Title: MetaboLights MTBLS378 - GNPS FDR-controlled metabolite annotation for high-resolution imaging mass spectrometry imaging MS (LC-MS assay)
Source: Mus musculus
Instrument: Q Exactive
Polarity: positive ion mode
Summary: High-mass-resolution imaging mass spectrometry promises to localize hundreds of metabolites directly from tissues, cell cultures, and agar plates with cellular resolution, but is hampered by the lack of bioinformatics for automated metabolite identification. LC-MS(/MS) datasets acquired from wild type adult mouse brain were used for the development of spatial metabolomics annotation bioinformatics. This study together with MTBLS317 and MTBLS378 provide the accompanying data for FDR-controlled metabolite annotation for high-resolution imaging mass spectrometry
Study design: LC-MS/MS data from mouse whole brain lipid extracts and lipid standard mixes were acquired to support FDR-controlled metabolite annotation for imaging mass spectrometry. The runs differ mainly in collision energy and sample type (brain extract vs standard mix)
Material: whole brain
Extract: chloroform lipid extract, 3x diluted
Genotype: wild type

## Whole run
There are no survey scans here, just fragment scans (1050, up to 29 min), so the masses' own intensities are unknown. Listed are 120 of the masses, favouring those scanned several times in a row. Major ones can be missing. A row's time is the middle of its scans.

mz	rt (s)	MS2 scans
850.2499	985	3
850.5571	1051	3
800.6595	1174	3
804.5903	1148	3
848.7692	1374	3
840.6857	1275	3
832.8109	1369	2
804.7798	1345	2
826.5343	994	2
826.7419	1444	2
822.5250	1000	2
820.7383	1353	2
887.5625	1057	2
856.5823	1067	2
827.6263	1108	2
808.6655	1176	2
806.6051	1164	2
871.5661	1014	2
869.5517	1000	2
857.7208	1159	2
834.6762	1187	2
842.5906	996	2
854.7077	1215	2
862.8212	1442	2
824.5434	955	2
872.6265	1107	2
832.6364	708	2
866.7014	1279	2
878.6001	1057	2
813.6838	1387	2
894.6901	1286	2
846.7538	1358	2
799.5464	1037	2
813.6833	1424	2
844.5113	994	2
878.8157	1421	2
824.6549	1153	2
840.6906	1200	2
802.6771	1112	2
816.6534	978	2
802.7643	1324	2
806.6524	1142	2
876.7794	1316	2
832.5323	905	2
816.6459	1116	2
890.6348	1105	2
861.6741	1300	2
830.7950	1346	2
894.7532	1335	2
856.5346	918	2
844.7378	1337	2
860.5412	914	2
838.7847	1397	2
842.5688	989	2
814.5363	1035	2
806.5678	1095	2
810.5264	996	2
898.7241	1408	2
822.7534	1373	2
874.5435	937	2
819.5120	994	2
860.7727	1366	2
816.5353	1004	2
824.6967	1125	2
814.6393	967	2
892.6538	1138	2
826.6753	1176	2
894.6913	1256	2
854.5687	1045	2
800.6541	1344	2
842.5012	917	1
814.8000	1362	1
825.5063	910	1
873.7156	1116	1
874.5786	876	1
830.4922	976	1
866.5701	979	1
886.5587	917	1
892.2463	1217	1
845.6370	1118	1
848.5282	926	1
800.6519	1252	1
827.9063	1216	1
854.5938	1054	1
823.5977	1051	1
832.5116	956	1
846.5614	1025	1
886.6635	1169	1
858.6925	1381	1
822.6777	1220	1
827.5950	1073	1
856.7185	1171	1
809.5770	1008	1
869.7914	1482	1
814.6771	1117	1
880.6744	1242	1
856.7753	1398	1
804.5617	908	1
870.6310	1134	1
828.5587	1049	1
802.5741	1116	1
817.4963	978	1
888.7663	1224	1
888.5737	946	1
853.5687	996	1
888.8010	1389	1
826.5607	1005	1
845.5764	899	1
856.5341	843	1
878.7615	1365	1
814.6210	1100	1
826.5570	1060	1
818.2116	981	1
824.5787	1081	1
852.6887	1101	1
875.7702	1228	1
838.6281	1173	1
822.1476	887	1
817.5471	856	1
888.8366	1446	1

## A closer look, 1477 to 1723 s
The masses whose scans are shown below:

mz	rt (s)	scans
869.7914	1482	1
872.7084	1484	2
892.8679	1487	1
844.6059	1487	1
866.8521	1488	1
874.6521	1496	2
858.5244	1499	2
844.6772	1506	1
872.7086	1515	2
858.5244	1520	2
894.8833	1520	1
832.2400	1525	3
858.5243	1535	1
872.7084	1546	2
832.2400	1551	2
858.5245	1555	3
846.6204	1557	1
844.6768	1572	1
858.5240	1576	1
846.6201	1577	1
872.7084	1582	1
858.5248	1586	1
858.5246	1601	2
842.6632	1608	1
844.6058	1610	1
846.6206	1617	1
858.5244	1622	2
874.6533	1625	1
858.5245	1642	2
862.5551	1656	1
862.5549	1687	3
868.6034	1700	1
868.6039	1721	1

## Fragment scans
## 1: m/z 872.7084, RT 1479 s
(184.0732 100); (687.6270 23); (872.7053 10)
Fragments are those of a phosphatidylcholine. Mass fits PC 42:1, C50H98NO8P, as [M+H]+.
Assigned peaks: m/z 872.7053 C50H99NO8P+ precursor; m/z 687.6270 C45H83O4+

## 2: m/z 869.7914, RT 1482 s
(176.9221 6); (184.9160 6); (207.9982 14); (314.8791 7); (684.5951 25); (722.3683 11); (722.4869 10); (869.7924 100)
Best ion formula, uncertain: C55H106NaO5+. Another ion of the same compound would help confirm this.

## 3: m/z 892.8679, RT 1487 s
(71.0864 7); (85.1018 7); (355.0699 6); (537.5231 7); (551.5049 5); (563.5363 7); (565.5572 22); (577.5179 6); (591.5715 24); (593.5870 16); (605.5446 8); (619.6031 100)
Best ion formula, uncertain: C57H114NO5+.
Assigned peaks: m/z 619.6031 C41H79O3+; m/z 593.5870 C39H77O3+; m/z 591.5715 C39H75O3+; m/z 537.5231 C35H69O3+; m/z 85.1018 C6H13+; m/z 71.0864 C5H11+

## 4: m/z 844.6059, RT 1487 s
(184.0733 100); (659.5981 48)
[M+H]+ of PS 40:2, C46H86NO10P (rule-based lipid annotation).
Assigned peaks: m/z 659.5981 C43H79O4+

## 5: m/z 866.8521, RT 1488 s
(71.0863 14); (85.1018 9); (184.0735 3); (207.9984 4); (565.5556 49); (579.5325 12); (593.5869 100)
Best ion formula, uncertain: C55H112NO5+.
Assigned peaks: m/z 593.5869 C39H77O3+; m/z 565.5556 C37H73O3+; m/z 85.1018 C6H13+; m/z 71.0863 C5H11+

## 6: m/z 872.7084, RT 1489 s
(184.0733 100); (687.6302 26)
Fragments are those of a phosphatidylcholine. Mass fits PC 42:1, C50H98NO8P, as [M+H]+.

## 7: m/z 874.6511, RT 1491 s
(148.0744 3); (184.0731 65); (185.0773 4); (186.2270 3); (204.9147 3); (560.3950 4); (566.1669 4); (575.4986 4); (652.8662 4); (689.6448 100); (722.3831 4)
PS 42:1, C48H92NO10P, [M+H]+; phosphatidylserine by its class-specific fragments.
Assigned peaks: m/z 689.6448 C45H85O4+

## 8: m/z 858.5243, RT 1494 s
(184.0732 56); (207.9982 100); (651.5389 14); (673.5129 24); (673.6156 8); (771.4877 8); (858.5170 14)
Likely formula C46H78NO10P ([M+Na]+, ion C46H78NNaO10P+). Confidence 0.94.
Assigned peaks: m/z 858.5170 C46H78NNaO10P+ precursor; m/z 207.9982 C3H8NNaO6P+

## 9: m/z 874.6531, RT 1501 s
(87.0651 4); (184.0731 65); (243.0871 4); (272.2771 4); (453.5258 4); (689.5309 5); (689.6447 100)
[M+H]+ of PS 42:1, C48H92NO10P (rule-based lipid annotation).
Assigned peaks: m/z 689.6447 C45H85O4+

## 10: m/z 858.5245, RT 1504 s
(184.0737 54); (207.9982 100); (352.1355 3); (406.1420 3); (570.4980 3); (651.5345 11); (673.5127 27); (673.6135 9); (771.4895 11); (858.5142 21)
Likely formula C46H78NO10P ([M+Na]+, ion C46H78NNaO10P+). Confidence 0.94. Class: Glycerophospholipids.
Assigned peaks: m/z 858.5142 C46H78NNaO10P+ precursor; m/z 651.5345 C43H71O4+; m/z 207.9982 C3H8NNaO6P+

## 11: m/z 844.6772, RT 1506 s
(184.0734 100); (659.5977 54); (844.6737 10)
[M+H]+ of PC 40:1, C48H94NO8P (rule-based lipid annotation).
Assigned peaks: m/z 844.6737 C48H95NO8P+ precursor; m/z 659.5977 C43H79O4+

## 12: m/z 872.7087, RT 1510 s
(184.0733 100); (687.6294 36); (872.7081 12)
Lipid: PC 42:1 (C50H98NO8P, [M+H]+).
Assigned peaks: m/z 872.7081 C50H99NO8P+ precursor; m/z 687.6294 C45H83O4+

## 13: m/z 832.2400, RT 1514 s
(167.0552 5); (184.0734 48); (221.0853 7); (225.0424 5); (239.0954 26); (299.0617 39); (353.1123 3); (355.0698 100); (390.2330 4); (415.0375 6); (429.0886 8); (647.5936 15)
Reads as siloxane background ion. Confidence 0.95.

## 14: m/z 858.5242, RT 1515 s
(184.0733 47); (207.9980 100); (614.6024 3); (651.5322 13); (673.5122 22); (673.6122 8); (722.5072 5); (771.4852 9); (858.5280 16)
Likely formula C46H78NO10P ([M+Na]+, ion C46H78NNaO10P+). Confidence 0.94. Class: Glycerophospholipids.
Assigned peaks: m/z 858.5280 C46H78NNaO10P+ precursor; m/z 722.5072 C39H74NNaO7P+; m/z 207.9980 C3H8NNaO6P+

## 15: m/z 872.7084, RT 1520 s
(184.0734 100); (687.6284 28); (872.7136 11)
[M+H]+ of PC 42:1, C50H98NO8P (rule-based lipid annotation). Sum composition; the individual chains are not resolved.
Assigned peaks: m/z 872.7136 C50H99NO8P+ precursor; m/z 687.6284 C45H83O4+

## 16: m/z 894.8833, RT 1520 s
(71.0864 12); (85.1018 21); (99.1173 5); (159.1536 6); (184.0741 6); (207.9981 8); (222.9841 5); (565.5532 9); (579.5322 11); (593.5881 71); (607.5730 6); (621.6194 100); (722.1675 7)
Best ion formula, uncertain: C57H116NO5+.
Assigned peaks: m/z 621.6194 C41H81O3+; m/z 593.5881 C39H77O3+; m/z 565.5532 C37H73O3+; m/z 99.1173 C7H15+; m/z 85.1018 C6H13+; m/z 71.0864 C5H11+

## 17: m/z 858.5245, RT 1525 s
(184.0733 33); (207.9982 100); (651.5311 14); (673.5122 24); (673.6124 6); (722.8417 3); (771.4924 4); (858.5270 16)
Likely formula C46H78NO10P ([M+Na]+, ion C46H78NNaO10P+). Confidence 0.93. Class: Glycerophospholipids.
Assigned peaks: m/z 858.5270 C46H78NNaO10P+ precursor; m/z 207.9982 C3H8NNaO6P+

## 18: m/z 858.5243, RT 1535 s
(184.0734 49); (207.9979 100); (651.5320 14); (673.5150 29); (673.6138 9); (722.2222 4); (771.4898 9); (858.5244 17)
Likely formula C46H78NO10P ([M+Na]+, ion C46H78NNaO10P+). Confidence 0.94.
Assigned peaks: m/z 858.5244 C46H78NNaO10P+ precursor; m/z 207.9979 C3H8NNaO6P+

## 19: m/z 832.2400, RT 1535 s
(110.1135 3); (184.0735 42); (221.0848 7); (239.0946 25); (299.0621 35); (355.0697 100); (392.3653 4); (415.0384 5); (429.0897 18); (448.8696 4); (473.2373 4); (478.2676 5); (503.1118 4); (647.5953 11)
Reads as siloxane background ion. Confidence 0.95.

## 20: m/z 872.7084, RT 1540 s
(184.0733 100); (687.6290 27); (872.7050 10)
PC 42:1, C50H98NO8P, [M+H]+; phosphatidylcholine by its class-specific fragments.
Assigned peaks: m/z 872.7050 C50H99NO8P+ precursor; m/z 687.6290 C45H83O4+

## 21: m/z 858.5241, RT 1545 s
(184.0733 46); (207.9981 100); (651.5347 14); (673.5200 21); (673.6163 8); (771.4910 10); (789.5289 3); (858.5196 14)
Likely formula C46H78NO10P ([M+Na]+, ion C46H78NNaO10P+). Confidence 0.94. Class: Glycerophospholipids.
Assigned peaks: m/z 858.5196 C46H78NNaO10P+ precursor; m/z 771.4910 C43H73NaO8P+ loss of C3H5NO2; m/z 651.5347 C43H71O4+; m/z 207.9981 C3H8NNaO6P+

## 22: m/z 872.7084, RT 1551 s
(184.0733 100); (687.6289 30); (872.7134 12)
[M+H]+ of PC 42:1, C50H98NO8P (rule-based lipid annotation).
Assigned peaks: m/z 872.7134 C50H99NO8P+ precursor; m/z 687.6289 C45H83O4+

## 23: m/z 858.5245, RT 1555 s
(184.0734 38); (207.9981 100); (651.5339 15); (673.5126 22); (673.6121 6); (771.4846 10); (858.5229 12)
Likely formula C46H78NO10P ([M+Na]+, ion C46H78NNaO10P+). Confidence 0.94.
Assigned peaks: m/z 858.5229 C46H78NNaO10P+ precursor; m/z 771.4846 C44H70NO8P+•; m/z 651.5339 C43H71O4+; m/z 207.9981 C3H8NNaO6P+

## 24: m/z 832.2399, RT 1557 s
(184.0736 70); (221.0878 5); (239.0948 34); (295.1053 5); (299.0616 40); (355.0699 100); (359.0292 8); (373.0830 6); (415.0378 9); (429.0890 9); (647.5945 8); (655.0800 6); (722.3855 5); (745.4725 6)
Reads as siloxane background ion. Confidence 0.95.

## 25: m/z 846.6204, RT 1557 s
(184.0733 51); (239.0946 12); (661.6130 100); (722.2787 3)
phosphatidylserine; PS 40:1; C46H88NO10P; [M+H]+.
Assigned peaks: m/z 661.6130 C43H81O4+; m/z 239.0946 C15H13NO2+•

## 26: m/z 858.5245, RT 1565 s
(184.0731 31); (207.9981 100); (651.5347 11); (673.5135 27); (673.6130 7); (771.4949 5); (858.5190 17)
Likely formula C46H78NO10P ([M+Na]+, ion C46H78NNaO10P+). Confidence 0.94. Class: Glycerophospholipids.
Assigned peaks: m/z 858.5190 C46H78NNaO10P+ precursor; m/z 651.5347 C43H71O4+; m/z 207.9981 C3H8NNaO6P+

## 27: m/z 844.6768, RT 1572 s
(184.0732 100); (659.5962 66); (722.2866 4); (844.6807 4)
Lipid: PC 40:1 (C48H94NO8P, [M+H]+).
Assigned peaks: m/z 844.6807 C48H95NO8P+ precursor; m/z 659.5962 C43H79O4+

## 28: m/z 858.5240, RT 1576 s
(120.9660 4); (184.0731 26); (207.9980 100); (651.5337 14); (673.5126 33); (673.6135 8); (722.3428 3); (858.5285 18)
Likely formula C46H78NO10P ([M+Na]+, ion C46H78NNaO10P+). Confidence 0.94. Class: Glycerophospholipids.
Assigned peaks: m/z 858.5285 C46H78NNaO10P+ precursor; m/z 207.9980 C3H8NNaO6P+

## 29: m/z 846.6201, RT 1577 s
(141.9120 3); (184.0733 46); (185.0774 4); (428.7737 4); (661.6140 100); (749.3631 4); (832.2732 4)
Lipid: PS 40:1 (C46H88NO10P, [M+H]+).
Assigned peaks: m/z 661.6140 C43H81O4+

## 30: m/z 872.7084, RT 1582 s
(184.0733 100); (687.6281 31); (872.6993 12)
[M+H]+ of PC 42:1, C50H98NO8P (rule-based lipid annotation).
Assigned peaks: m/z 872.6993 C50H99NO8P+ precursor; m/z 687.6281 C45H83O4+

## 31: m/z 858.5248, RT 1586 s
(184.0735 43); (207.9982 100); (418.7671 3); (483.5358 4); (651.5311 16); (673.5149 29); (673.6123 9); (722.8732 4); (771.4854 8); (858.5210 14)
Likely formula C46H78NO10P ([M+Na]+, ion C46H78NNaO10P+). Confidence 0.94. Class: Glycerophospholipids.
Assigned peaks: m/z 858.5210 C46H78NNaO10P+ precursor; m/z 207.9982 C3H8NNaO6P+

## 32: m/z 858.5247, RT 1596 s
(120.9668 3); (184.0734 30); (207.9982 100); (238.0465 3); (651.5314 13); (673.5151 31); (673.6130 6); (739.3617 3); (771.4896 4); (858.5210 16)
Likely formula C46H78NO10P ([M+Na]+, ion C46H78NNaO10P+). Confidence 0.94. Class: Glycerophospholipids.
Assigned peaks: m/z 858.5210 C46H78NNaO10P+ precursor; m/z 207.9982 C3H8NNaO6P+

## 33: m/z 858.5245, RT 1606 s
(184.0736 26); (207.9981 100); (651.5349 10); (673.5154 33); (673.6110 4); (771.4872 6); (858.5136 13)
Likely formula C46H78NO10P ([M+Na]+, ion C46H78NNaO10P+). Confidence 0.94.
Assigned peaks: m/z 651.5349 C43H71O4+; m/z 207.9981 C3H8NNaO6P+

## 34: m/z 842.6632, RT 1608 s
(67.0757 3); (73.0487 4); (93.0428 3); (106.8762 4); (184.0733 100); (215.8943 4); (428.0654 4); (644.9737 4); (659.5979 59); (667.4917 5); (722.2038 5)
Fragments are those of a phosphatidylcholine. Mass fits PC 40:2, C48H92NO8P, as [M+H]+.
Assigned peaks: m/z 659.5979 C43H79O4+

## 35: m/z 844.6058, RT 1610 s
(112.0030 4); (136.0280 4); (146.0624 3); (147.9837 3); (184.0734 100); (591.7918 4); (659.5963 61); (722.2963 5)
Level 3: PS 40:2 | C46H86NO10P | [M+H]+.
Assigned peaks: m/z 659.5963 C43H79O4+; m/z 112.0030 C4H2NO3+

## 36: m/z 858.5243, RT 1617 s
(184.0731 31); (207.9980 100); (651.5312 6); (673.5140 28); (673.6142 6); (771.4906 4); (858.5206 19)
Likely formula C46H78NO10P ([M+Na]+, ion C46H78NNaO10P+). Confidence 0.94. Class: Glycerophospholipids.
Assigned peaks: m/z 858.5206 C46H78NNaO10P+ precursor; m/z 207.9980 C3H8NNaO6P+

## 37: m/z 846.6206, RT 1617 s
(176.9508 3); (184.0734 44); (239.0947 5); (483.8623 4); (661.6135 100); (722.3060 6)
PS 40:1, C46H88NO10P, [M+H]+; phosphatidylserine by its class-specific fragments. Only the total of carbons and double bonds is known.
Assigned peaks: m/z 661.6135 C43H81O4+

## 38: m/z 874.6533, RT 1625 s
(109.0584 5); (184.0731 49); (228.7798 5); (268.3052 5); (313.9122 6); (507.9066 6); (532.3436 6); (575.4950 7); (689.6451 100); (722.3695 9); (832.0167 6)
Level 3: PS 42:1 | C48H92NO10P | [M+H]+.
Assigned peaks: m/z 689.6451 C45H85O4+

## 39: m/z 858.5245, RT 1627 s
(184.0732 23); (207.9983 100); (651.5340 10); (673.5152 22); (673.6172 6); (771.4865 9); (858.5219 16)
Likely formula C46H78NO10P ([M+Na]+, ion C46H78NNaO10P+). Confidence 0.94. Class: Glycerophospholipids.
Assigned peaks: m/z 858.5219 C46H78NNaO10P+ precursor; m/z 651.5340 C43H71O4+; m/z 207.9983 C3H8NNaO6P+

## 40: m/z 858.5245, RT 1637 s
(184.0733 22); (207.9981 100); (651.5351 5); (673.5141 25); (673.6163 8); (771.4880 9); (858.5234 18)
Likely formula C46H78NO10P ([M+Na]+, ion C46H78NNaO10P+). Confidence 0.94.
Assigned peaks: m/z 858.5234 C46H78NNaO10P+ precursor; m/z 651.5351 C43H71O4+; m/z 207.9981 C3H8NNaO6P+

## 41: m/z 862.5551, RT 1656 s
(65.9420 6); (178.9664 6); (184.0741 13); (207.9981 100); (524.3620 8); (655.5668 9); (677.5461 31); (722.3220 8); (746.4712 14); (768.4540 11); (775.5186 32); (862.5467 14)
Likely formula C46H82NO10P ([M+Na]+, ion C46H82NNaO10P+). Confidence 0.93. Class: Glycerophospholipids.
Assigned peaks: m/z 862.5467 C46H82NNaO10P+ precursor; m/z 746.4712 C40H70NNaO8P+; m/z 655.5668 C43H75O4+; m/z 207.9981 C3H8NNaO6P+

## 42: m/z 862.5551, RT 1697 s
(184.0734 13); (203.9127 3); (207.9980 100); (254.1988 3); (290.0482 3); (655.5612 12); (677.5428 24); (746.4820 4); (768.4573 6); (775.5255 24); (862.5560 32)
Likely formula C46H82NO10P ([M+Na]+, ion C46H82NNaO10P+). Confidence 0.94.
Assigned peaks: m/z 862.5560 C46H82NNaO10P+ precursor; m/z 655.5612 C41H76NaO4+; m/z 207.9980 C3H8NNaO6P+

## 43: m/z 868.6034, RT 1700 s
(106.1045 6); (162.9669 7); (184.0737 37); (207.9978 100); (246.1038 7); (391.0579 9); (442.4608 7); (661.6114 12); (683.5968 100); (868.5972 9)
Likely the lipid PS 40:1 (C46H88NO10P, [M+Na]+). Another ion of the same compound would help confirm this. Confidence 0.85.
Assigned peaks: m/z 868.5972 C46H88NNaO10P+ precursor; m/z 683.5968 C45H79O4+; m/z 442.4608 C28H60NO2+; m/z 207.9978 C3H8NNaO6P+

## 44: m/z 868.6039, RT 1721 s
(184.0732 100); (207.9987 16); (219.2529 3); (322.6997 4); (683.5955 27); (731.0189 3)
Best ion formula, uncertain: C46H88NNaO10P+. Another ion of the same compound would help confirm this. Confidence 0.76.
Assigned peaks: m/z 207.9987 C3H8NNaO6P+

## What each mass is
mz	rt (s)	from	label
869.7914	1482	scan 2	tentatively C55H106NaO5+
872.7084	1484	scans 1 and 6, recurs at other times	PC 42:1, C50H98NO8P [M+H]+ (perhaps background, or a peak's tail)
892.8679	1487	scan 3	tentatively C57H114NO5+
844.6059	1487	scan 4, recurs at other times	PS 40:2, C46H86NO10P [M+H]+ (perhaps background, or a peak's tail)
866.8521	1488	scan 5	tentatively C55H112NO5+
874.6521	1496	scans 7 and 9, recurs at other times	PS 42:1, C48H92NO10P [M+H]+ (perhaps background, or a peak's tail)
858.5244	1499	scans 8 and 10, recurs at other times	probably C46H78NO10P [M+Na]+ (perhaps background, or a peak's tail)
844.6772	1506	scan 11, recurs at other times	PC 40:1, C48H94NO8P [M+H]+ (perhaps background, or a peak's tail)
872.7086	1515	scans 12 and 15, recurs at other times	PC 42:1, C50H98NO8P [M+H]+ (perhaps background, or a peak's tail)
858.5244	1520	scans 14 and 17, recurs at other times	probably C46H78NO10P [M+Na]+ (perhaps background, or a peak's tail)
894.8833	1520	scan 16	tentatively C57H116NO5+
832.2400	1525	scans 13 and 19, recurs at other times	probably a siloxane background ion (perhaps background, or a peak's tail)
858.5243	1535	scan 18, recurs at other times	probably C46H78NO10P [M+Na]+ (perhaps background, or a peak's tail)
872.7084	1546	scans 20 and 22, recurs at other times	PC 42:1, C50H98NO8P [M+H]+ (perhaps background, or a peak's tail)
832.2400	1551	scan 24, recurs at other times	probably a siloxane background ion (perhaps background, or a peak's tail)
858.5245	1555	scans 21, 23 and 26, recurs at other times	probably C46H78NO10P [M+Na]+ (perhaps background, or a peak's tail)
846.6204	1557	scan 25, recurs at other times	PS 40:1, C46H88NO10P [M+H]+ (perhaps background, or a peak's tail)
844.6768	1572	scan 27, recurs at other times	PC 40:1, C48H94NO8P [M+H]+ (perhaps background, or a peak's tail)
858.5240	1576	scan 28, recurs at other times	probably C46H78NO10P [M+Na]+ (perhaps background, or a peak's tail)
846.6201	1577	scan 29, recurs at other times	PS 40:1, C46H88NO10P [M+H]+ (perhaps background, or a peak's tail)
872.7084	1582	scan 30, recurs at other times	PC 42:1, C50H98NO8P [M+H]+ (perhaps background, or a peak's tail)
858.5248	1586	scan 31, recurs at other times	probably C46H78NO10P [M+Na]+ (perhaps background, or a peak's tail)
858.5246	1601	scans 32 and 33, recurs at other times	probably C46H78NO10P [M+Na]+ (perhaps background, or a peak's tail)
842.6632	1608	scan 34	PC 40:2, C48H92NO8P [M+H]+
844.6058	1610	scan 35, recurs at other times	PS 40:2, C46H86NO10P [M+H]+ (perhaps background, or a peak's tail)
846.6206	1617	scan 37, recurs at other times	PS 40:1, C46H88NO10P [M+H]+ (perhaps background, or a peak's tail)
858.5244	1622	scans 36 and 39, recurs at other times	probably C46H78NO10P [M+Na]+ (perhaps background, or a peak's tail)
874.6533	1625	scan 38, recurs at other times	PS 42:1, C48H92NO10P [M+H]+ (perhaps background, or a peak's tail)
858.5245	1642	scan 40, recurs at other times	probably C46H78NO10P [M+Na]+ (perhaps background, or a peak's tail)
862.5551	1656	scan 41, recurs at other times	probably C46H82NO10P [M+Na]+ (perhaps background, or a peak's tail)
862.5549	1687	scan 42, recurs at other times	probably C46H82NO10P [M+Na]+ (perhaps background, or a peak's tail)
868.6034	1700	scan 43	likely PS 40:1, C46H88NO10P [M+Na]+
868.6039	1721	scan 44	tentatively C46H88NNaO10P+